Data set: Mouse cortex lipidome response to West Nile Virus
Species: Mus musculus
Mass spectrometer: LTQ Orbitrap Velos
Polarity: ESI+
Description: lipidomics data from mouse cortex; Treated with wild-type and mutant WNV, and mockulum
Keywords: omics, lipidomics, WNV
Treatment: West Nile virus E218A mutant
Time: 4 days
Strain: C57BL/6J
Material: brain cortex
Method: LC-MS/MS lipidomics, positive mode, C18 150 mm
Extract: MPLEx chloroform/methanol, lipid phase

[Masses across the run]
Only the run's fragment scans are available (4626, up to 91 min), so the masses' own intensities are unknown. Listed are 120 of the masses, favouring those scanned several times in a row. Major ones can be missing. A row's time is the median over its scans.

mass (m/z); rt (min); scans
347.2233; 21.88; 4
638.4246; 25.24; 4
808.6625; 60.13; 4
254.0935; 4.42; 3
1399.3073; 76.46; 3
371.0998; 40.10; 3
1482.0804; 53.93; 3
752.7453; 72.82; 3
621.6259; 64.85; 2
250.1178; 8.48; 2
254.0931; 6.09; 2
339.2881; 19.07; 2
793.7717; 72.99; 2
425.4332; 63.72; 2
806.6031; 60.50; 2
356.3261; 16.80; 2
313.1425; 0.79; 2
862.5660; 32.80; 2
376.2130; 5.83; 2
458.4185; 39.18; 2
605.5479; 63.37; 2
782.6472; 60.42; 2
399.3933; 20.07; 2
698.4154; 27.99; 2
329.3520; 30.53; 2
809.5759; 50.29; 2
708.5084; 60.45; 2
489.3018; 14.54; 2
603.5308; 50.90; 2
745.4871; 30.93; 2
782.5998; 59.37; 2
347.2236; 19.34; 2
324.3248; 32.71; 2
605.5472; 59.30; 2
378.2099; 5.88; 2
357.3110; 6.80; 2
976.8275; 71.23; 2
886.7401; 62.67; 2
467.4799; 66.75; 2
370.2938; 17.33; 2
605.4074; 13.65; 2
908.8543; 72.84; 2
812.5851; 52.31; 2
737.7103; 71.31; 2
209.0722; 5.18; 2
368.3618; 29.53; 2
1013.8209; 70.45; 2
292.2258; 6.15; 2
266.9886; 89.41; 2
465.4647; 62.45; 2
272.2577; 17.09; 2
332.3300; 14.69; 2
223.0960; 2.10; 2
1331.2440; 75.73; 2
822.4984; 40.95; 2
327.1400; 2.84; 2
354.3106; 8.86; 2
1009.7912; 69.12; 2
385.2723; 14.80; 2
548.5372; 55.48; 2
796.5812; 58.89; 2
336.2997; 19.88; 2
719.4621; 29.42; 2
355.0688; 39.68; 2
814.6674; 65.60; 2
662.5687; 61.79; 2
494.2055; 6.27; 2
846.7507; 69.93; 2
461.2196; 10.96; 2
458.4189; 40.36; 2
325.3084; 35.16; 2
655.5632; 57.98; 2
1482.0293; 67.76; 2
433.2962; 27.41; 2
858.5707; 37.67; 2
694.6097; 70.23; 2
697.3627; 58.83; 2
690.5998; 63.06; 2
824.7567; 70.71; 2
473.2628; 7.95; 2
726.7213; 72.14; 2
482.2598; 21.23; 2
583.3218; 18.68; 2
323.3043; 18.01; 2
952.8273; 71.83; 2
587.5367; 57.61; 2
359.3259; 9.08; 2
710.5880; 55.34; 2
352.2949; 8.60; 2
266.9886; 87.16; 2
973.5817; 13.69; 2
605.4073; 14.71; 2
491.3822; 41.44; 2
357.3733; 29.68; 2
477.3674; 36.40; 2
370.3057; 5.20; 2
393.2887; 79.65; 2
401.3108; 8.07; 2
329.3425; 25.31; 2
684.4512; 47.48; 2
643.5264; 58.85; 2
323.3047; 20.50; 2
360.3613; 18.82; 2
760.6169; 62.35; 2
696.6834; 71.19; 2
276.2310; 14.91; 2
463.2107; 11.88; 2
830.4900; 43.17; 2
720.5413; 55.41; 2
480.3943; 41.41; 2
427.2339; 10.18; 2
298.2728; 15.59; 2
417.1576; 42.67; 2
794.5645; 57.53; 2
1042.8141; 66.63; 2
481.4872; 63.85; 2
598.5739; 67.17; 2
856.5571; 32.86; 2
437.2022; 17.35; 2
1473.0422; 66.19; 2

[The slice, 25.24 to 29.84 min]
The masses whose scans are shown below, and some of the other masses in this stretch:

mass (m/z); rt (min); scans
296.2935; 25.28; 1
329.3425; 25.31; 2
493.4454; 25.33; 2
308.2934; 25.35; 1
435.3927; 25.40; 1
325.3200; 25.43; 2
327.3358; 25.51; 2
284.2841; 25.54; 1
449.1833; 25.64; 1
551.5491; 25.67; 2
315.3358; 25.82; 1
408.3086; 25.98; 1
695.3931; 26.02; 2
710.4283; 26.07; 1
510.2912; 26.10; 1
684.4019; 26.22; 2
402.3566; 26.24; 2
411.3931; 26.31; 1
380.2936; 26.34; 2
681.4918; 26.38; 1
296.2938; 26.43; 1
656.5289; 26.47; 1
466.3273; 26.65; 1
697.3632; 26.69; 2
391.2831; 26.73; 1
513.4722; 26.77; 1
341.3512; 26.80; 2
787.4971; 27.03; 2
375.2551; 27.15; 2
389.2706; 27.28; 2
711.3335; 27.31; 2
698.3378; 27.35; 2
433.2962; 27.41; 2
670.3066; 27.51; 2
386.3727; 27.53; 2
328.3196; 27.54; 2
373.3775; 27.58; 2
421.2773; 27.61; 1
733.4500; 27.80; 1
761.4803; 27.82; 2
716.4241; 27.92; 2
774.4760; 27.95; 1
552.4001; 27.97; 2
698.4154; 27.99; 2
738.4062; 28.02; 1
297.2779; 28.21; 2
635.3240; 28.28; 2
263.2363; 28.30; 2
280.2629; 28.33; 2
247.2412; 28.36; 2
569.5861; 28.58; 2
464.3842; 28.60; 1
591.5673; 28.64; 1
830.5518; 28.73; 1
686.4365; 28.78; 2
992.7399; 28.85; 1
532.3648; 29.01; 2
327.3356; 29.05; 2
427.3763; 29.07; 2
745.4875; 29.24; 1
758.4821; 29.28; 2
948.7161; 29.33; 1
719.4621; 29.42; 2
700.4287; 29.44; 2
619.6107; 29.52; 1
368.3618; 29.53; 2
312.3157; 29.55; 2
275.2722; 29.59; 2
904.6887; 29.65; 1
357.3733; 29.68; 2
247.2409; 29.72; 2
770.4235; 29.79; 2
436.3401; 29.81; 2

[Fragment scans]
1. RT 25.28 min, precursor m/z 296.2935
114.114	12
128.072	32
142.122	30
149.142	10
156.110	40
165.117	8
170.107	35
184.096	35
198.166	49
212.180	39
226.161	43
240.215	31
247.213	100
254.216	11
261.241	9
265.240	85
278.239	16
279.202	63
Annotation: Tentative composition C19H38NO+. Much of the strong signal is not assigned to this ion.

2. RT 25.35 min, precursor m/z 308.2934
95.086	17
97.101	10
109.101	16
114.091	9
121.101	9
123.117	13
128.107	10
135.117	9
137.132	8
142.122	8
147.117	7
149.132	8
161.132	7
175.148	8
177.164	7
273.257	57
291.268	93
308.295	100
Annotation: Likely the lipid FA 20:2 amide (C20H37NO, [M+H]+). Confidence 0.88.
Peak formulas, by exact mass: 95.086 C7H11+ | 97.101 C7H13+ | 109.101 C8H13+ | 114.091 C6H12NO+ | 121.101 C9H13+ | 123.117 C9H15+ | 128.107 C7H14NO+ | 135.117 C10H15+ | 137.132 C10H17+ | 142.122 C8H16NO+ | 147.117 C11H15+ | 149.132 C11H17+ | 161.132 C12H17+ | 177.164 C13H21+ | 273.257 C20H33+ | 291.268 C20H35O+ | 308.295 C20H38NO+ (precursor)

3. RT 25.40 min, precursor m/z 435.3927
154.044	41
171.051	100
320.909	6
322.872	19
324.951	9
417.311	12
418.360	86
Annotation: Composition C27H51N2O2+; not identified further. This scan alone may not settle the call. Much of the strong signal is not assigned to this ion.

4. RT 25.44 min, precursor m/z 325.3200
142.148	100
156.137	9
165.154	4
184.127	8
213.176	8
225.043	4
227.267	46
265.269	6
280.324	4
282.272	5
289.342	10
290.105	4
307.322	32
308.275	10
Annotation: Composition C20H41N2O+; not identified further. This scan alone may not settle the call. Much of the strong signal is not assigned to this ion.

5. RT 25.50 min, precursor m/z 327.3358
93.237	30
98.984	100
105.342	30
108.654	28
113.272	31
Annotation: Composition C20H43N2O+; not identified further. This scan alone may not settle the call.

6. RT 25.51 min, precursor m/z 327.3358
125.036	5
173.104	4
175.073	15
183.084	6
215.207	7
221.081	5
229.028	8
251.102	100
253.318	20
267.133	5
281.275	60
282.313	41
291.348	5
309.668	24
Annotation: Composition C20H43N2O+; not identified further. This scan alone may not settle the call. Much of the strong signal is not assigned to this ion.

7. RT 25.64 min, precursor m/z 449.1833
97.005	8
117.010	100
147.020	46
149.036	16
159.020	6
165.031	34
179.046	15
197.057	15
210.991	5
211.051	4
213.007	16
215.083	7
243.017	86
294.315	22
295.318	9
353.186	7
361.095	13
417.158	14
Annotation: Tentative composition C20H35O7P2+. Confidence 0.58.
Peak formulas, by exact mass: 97.005 CH6O3P+ | 147.020 C5H8O3P+ | 149.036 C5H10O3P+ | 159.020 C6H8O3P+ | 165.031 C5H10O4P+ | 179.046 C6H12O4P+ | 210.991 C5H9O5P2+ | 211.051 C10H12O3P+ | 213.007 C5H11O5P2+ | 215.083 C10H16O3P+ | 243.017 C6H13O6P2+ | 353.186 C19H30O4P+ | 361.095 C15H23O6P2+ | 417.158 C19H31O6P2+

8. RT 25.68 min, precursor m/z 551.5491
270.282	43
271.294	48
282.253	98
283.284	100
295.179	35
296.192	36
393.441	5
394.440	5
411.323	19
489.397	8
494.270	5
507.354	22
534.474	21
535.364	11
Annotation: Tentative composition C35H71N2O2+. This scan alone may not settle the call.

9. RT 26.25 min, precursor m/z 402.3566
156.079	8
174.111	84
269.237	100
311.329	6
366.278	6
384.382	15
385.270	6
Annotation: Composition C23H48NO4+; not identified further. This scan alone may not settle the call.

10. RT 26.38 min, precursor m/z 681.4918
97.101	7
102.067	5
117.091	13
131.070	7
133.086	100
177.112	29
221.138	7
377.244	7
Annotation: By mass alone: 133.086 C6H13O3+, 131.070 C6H11O3+, 117.091 C6H13O2+, 97.101 C7H13+.

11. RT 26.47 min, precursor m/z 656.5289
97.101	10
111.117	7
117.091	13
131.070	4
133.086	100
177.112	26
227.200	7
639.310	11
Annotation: [M+NH4]+ of C34H70O10; a weak lead is CCCCCCCCCCCCCCCCOCCOCCOCCOCCOCCOCCOCCOCCOCCO or something close to it. Confidence 0.61.
Peak formulas, by exact mass: 97.101 C7H13+ | 111.117 C8H15+ | 117.091 C6H13O2+ | 131.070 C6H11O3+ | 227.200 C14H27O2+

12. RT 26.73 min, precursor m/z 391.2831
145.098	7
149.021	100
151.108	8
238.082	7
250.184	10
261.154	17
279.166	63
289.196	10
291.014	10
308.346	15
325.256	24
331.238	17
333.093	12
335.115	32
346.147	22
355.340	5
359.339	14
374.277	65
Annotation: Tentative composition C24H39O4+.

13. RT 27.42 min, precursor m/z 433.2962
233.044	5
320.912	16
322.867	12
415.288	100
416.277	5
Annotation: Candidate ion formulas, none certain: C23H45O5S+, score 0.66; C26H42ClN2O+, score 0.14. The first would be C23H44O5S as [M+H]+.

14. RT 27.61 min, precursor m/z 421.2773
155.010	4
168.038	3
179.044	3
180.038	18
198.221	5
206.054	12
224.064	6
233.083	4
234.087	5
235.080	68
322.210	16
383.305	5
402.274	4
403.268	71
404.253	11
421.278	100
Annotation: Candidate ion formulas, none certain: C20H38N4NaO4+, score 0.41. Mass differences fit NH3 to 404.253, H2O to 403.268.

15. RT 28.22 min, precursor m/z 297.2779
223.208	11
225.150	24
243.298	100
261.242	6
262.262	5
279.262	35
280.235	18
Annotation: Tentative composition C19H37O2+. This scan alone may not settle the call. Much of the strong signal is not assigned to this ion.

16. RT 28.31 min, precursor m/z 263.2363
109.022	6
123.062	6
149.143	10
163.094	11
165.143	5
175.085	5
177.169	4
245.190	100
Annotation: Tentative composition C18H31O+. This scan alone may not settle the call. Much of the strong signal is not assigned to this ion.

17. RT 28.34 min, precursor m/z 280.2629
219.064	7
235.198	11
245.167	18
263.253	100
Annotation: Tentative composition C18H34NO+. Much of the strong signal is not assigned to this ion.

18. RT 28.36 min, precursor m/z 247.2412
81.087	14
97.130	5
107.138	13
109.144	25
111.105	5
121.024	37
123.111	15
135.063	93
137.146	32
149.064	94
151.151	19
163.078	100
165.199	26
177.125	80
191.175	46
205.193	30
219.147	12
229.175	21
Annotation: Composition C18H31+; not identified further. This scan alone may not settle the call. Much of the strong signal is not assigned to this ion.

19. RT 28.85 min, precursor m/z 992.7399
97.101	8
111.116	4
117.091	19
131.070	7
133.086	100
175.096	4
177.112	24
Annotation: C50H106NO17+; most likely C50H102O17 as [M+NH4]+. No structure assigned. Confidence 0.89.
Ranked candidates for C50H102O17 [M+NH4]+: 0.50 CCCCCCCCCCCCCCCCCCOCCOCCOCCOCCOCCOCCOCCOCCOCCOCCOCCOCCOCCOCCOCCOCCO | 0.05 CC(C)CCCCCCCCCCCCCCCOCCOCCOCCOCCOCCOCCOCCOCCOCCOCCOCCOCCOCCOCCOCCOCCO | 0.45 something else
Peak formulas, by exact mass: 97.101 C7H13+ | 111.116 C8H15+ | 117.091 C6H13O2+ | 131.070 C6H11O3+ | 133.086 C6H13O3+ | 175.096 C8H15O4+ | 177.112 C8H17O4+

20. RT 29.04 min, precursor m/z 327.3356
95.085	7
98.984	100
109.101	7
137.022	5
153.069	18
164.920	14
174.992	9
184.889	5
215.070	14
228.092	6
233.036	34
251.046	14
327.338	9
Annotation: Tentative composition C20H43N2O+. Another ion of the same compound would help confirm this.

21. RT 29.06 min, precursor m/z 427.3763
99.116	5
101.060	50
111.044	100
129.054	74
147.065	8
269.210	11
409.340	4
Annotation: C26H51O4+; most likely C26H50O4 as [M+H]+. No structure assigned. Confidence 0.99. Class: Fatty Acyls.
Ranked candidates for C26H50O4 [M+H]+: 0.21 bis(8-methylnonyl) hexanedioate, CC(C)CCCCCCCOC(=O)CCCCC(=O)OCCCCCCCC(C)C | 0.08 didecyl hexanedioate, CCCCCCCCCCOC(=O)CCCCC(=O)OCCCCCCCCCC | 0.03 bis(5-methyl-2-propan-2-ylhexyl) hexanedioate, CC(C)CCC(COC(=O)CCCCC(=O)OCC(CCC(C)C)C(C)C)C(C)C | 0.68 something else
Peak formulas, by exact mass: 99.116 C7H15+ | 101.060 C5H9O2+ | 111.044 C6H7O2+ | 129.054 C6H9O3+ | 147.065 C6H11O4+ | 269.210 C16H29O3+

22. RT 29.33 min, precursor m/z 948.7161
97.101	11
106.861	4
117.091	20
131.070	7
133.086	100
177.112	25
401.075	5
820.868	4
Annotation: [M+NH4]+ of C48H98O16; a weak lead is CCCCCCCCCCCCCCCCCCOCCOCCOCCOCCOCCOCCOCCOCCOCCOCCOCCOCCOCCOCCOCCO or something close to it. Confidence 0.59. Class: Organooxygen compounds.
Peak formulas, by exact mass: 97.101 C7H13+ | 117.091 C6H13O2+ | 131.070 C6H11O3+ | 133.086 C6H13O3+ | 177.112 C8H17O4+

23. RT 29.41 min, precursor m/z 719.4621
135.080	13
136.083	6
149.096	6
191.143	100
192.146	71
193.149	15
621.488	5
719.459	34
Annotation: By mass alone: 149.096 C10H13O+, 135.080 C9H11O+.

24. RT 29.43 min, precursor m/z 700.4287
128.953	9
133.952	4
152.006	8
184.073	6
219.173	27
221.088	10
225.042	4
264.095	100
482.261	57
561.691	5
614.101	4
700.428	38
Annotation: Tentative composition C42H58N3O6+. Another ion of the same compound would help confirm this.

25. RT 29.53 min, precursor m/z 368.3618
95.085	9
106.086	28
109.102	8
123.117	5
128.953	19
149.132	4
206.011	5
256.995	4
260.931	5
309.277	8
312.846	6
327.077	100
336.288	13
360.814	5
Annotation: By mass alone: 123.117 C9H15+, 106.086 C4H12NO2+, 95.085 C7H11+.

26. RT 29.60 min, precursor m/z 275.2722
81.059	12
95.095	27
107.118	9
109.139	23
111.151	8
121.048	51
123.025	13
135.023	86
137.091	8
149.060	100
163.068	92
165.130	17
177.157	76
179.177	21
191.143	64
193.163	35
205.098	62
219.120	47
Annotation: Composition C20H35+; not identified further. This scan alone may not settle the call. Much of the strong signal is not assigned to this ion.

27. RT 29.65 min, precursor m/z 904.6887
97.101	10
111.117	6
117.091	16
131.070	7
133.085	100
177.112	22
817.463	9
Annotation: [M+NH4]+ of C46H94O15; a weak lead is CCCCCCCCCCCCCCCCCCOCCOCCOCCOCCOCCOCCOCCOCCOCCOCCOCCOCCOCCOCCO or something close to it. Confidence 0.58.
Peak formulas, by exact mass: 97.101 C7H13+ | 111.117 C8H15+ | 117.091 C6H13O2+ | 131.070 C6H11O3+ | 133.085 C6H13O3+ | 177.112 C8H17O4+

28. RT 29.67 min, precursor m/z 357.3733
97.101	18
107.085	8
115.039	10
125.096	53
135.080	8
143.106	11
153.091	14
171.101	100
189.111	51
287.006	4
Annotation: By mass alone: 143.106 C8H15O2+, 125.096 C8H13O+, 115.039 C5H7O3+, 107.085 C8H11+, 97.101 C7H13+.

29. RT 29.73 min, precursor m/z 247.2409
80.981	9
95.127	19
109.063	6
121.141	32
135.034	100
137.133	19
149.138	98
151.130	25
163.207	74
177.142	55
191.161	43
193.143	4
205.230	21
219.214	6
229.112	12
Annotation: Composition C18H31+; not identified further. This scan alone may not settle the call. Much of the strong signal is not assigned to this ion.

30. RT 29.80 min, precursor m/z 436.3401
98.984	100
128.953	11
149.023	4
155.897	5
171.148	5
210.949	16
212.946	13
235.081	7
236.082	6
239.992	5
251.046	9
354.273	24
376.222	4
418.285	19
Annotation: Tentative composition C26H46NO4+. This scan alone may not settle the call. Much of the strong signal is not assigned to this ion.

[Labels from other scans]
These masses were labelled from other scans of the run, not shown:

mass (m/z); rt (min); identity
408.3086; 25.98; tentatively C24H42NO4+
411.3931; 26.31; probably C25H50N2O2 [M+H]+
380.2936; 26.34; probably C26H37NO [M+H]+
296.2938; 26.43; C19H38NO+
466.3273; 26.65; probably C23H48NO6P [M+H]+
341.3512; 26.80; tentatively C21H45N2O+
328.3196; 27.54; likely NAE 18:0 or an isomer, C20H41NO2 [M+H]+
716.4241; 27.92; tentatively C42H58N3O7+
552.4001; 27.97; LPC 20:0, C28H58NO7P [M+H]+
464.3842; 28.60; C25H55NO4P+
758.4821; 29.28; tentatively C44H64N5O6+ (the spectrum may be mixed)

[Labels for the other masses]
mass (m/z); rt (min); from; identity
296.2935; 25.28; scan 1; tentatively C19H38NO+ (the spectrum may be mixed)
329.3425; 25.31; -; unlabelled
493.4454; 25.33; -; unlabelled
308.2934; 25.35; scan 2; likely FA 20:2 amide, C20H37NO [M+H]+
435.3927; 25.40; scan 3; probably C27H51N2O2+ (the spectrum may be mixed)
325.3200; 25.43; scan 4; probably C20H41N2O+ (the spectrum may be mixed)
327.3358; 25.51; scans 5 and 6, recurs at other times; probably C20H43N2O+ (perhaps background, or a peak's tail)
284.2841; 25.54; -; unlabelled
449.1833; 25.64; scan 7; tentatively C20H35O7P2+
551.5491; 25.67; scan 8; tentatively C35H71N2O2+
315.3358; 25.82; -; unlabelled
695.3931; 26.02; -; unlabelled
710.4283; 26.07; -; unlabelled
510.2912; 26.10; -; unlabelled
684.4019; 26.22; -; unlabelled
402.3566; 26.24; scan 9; probably C23H48NO4+
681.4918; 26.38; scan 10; unlabelled
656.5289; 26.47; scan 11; tentatively CCCCCCCCCCCCCCCCOCCOCCOCCOCCOCCOCCOCCOCCOCCO or an isomer, C34H70O10 [M+NH4]+, usually a lab contaminant
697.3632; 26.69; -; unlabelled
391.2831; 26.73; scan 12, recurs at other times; tentatively C24H39O4+ (perhaps background, or a peak's tail)
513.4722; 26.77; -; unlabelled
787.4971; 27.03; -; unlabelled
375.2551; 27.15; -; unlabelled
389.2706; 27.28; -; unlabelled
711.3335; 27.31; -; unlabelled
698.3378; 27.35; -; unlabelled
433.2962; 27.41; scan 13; unlabelled
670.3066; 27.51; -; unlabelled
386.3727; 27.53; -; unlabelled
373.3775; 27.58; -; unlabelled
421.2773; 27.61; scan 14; unlabelled
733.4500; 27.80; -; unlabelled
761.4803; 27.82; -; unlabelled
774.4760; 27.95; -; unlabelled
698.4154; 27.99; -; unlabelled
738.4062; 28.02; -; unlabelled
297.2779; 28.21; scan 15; tentatively C19H37O2+ (the spectrum may be mixed)
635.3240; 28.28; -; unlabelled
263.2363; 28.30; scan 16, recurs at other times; tentatively C18H31O+ (the spectrum may be mixed) (perhaps background, or a peak's tail)
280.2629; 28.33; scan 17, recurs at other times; tentatively C18H34NO+ (the spectrum may be mixed) (perhaps background, or a peak's tail)
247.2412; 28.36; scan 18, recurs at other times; probably C18H31+ (the spectrum may be mixed) (perhaps background, or a peak's tail)
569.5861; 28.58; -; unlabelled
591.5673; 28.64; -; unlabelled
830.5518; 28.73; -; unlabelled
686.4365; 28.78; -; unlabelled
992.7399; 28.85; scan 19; probably C50H102O17 [M+NH4]+
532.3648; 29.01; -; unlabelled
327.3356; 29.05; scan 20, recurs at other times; tentatively C20H43N2O+ (perhaps background, or a peak's tail)
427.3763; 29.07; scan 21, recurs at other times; probably C26H50O4 [M+H]+ (perhaps background, or a peak's tail)
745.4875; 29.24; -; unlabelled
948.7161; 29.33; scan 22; tentatively CCCCCCCCCCCCCCCCCCOCCOCCOCCOCCOCCOCCOCCOCCOCCOCCOCCOCCOCCOCCOCCO or an isomer, C48H98O16 [M+NH4]+, usually a lab contaminant
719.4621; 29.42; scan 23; unlabelled
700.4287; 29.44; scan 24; tentatively C42H58N3O6+
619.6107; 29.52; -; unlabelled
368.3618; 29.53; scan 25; unlabelled
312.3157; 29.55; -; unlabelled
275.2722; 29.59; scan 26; probably C20H35+ (the spectrum may be mixed)
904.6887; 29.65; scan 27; tentatively CCCCCCCCCCCCCCCCCCOCCOCCOCCOCCOCCOCCOCCOCCOCCOCCOCCOCCOCCOCCO or an isomer, C46H94O15 [M+NH4]+, usually a lab contaminant
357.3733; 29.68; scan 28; unlabelled
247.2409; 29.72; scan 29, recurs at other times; probably C18H31+ (the spectrum may be mixed) (perhaps background, or a peak's tail)
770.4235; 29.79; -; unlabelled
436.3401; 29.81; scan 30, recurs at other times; tentatively C26H46NO4+ (the spectrum may be mixed) (perhaps background, or a peak's tail)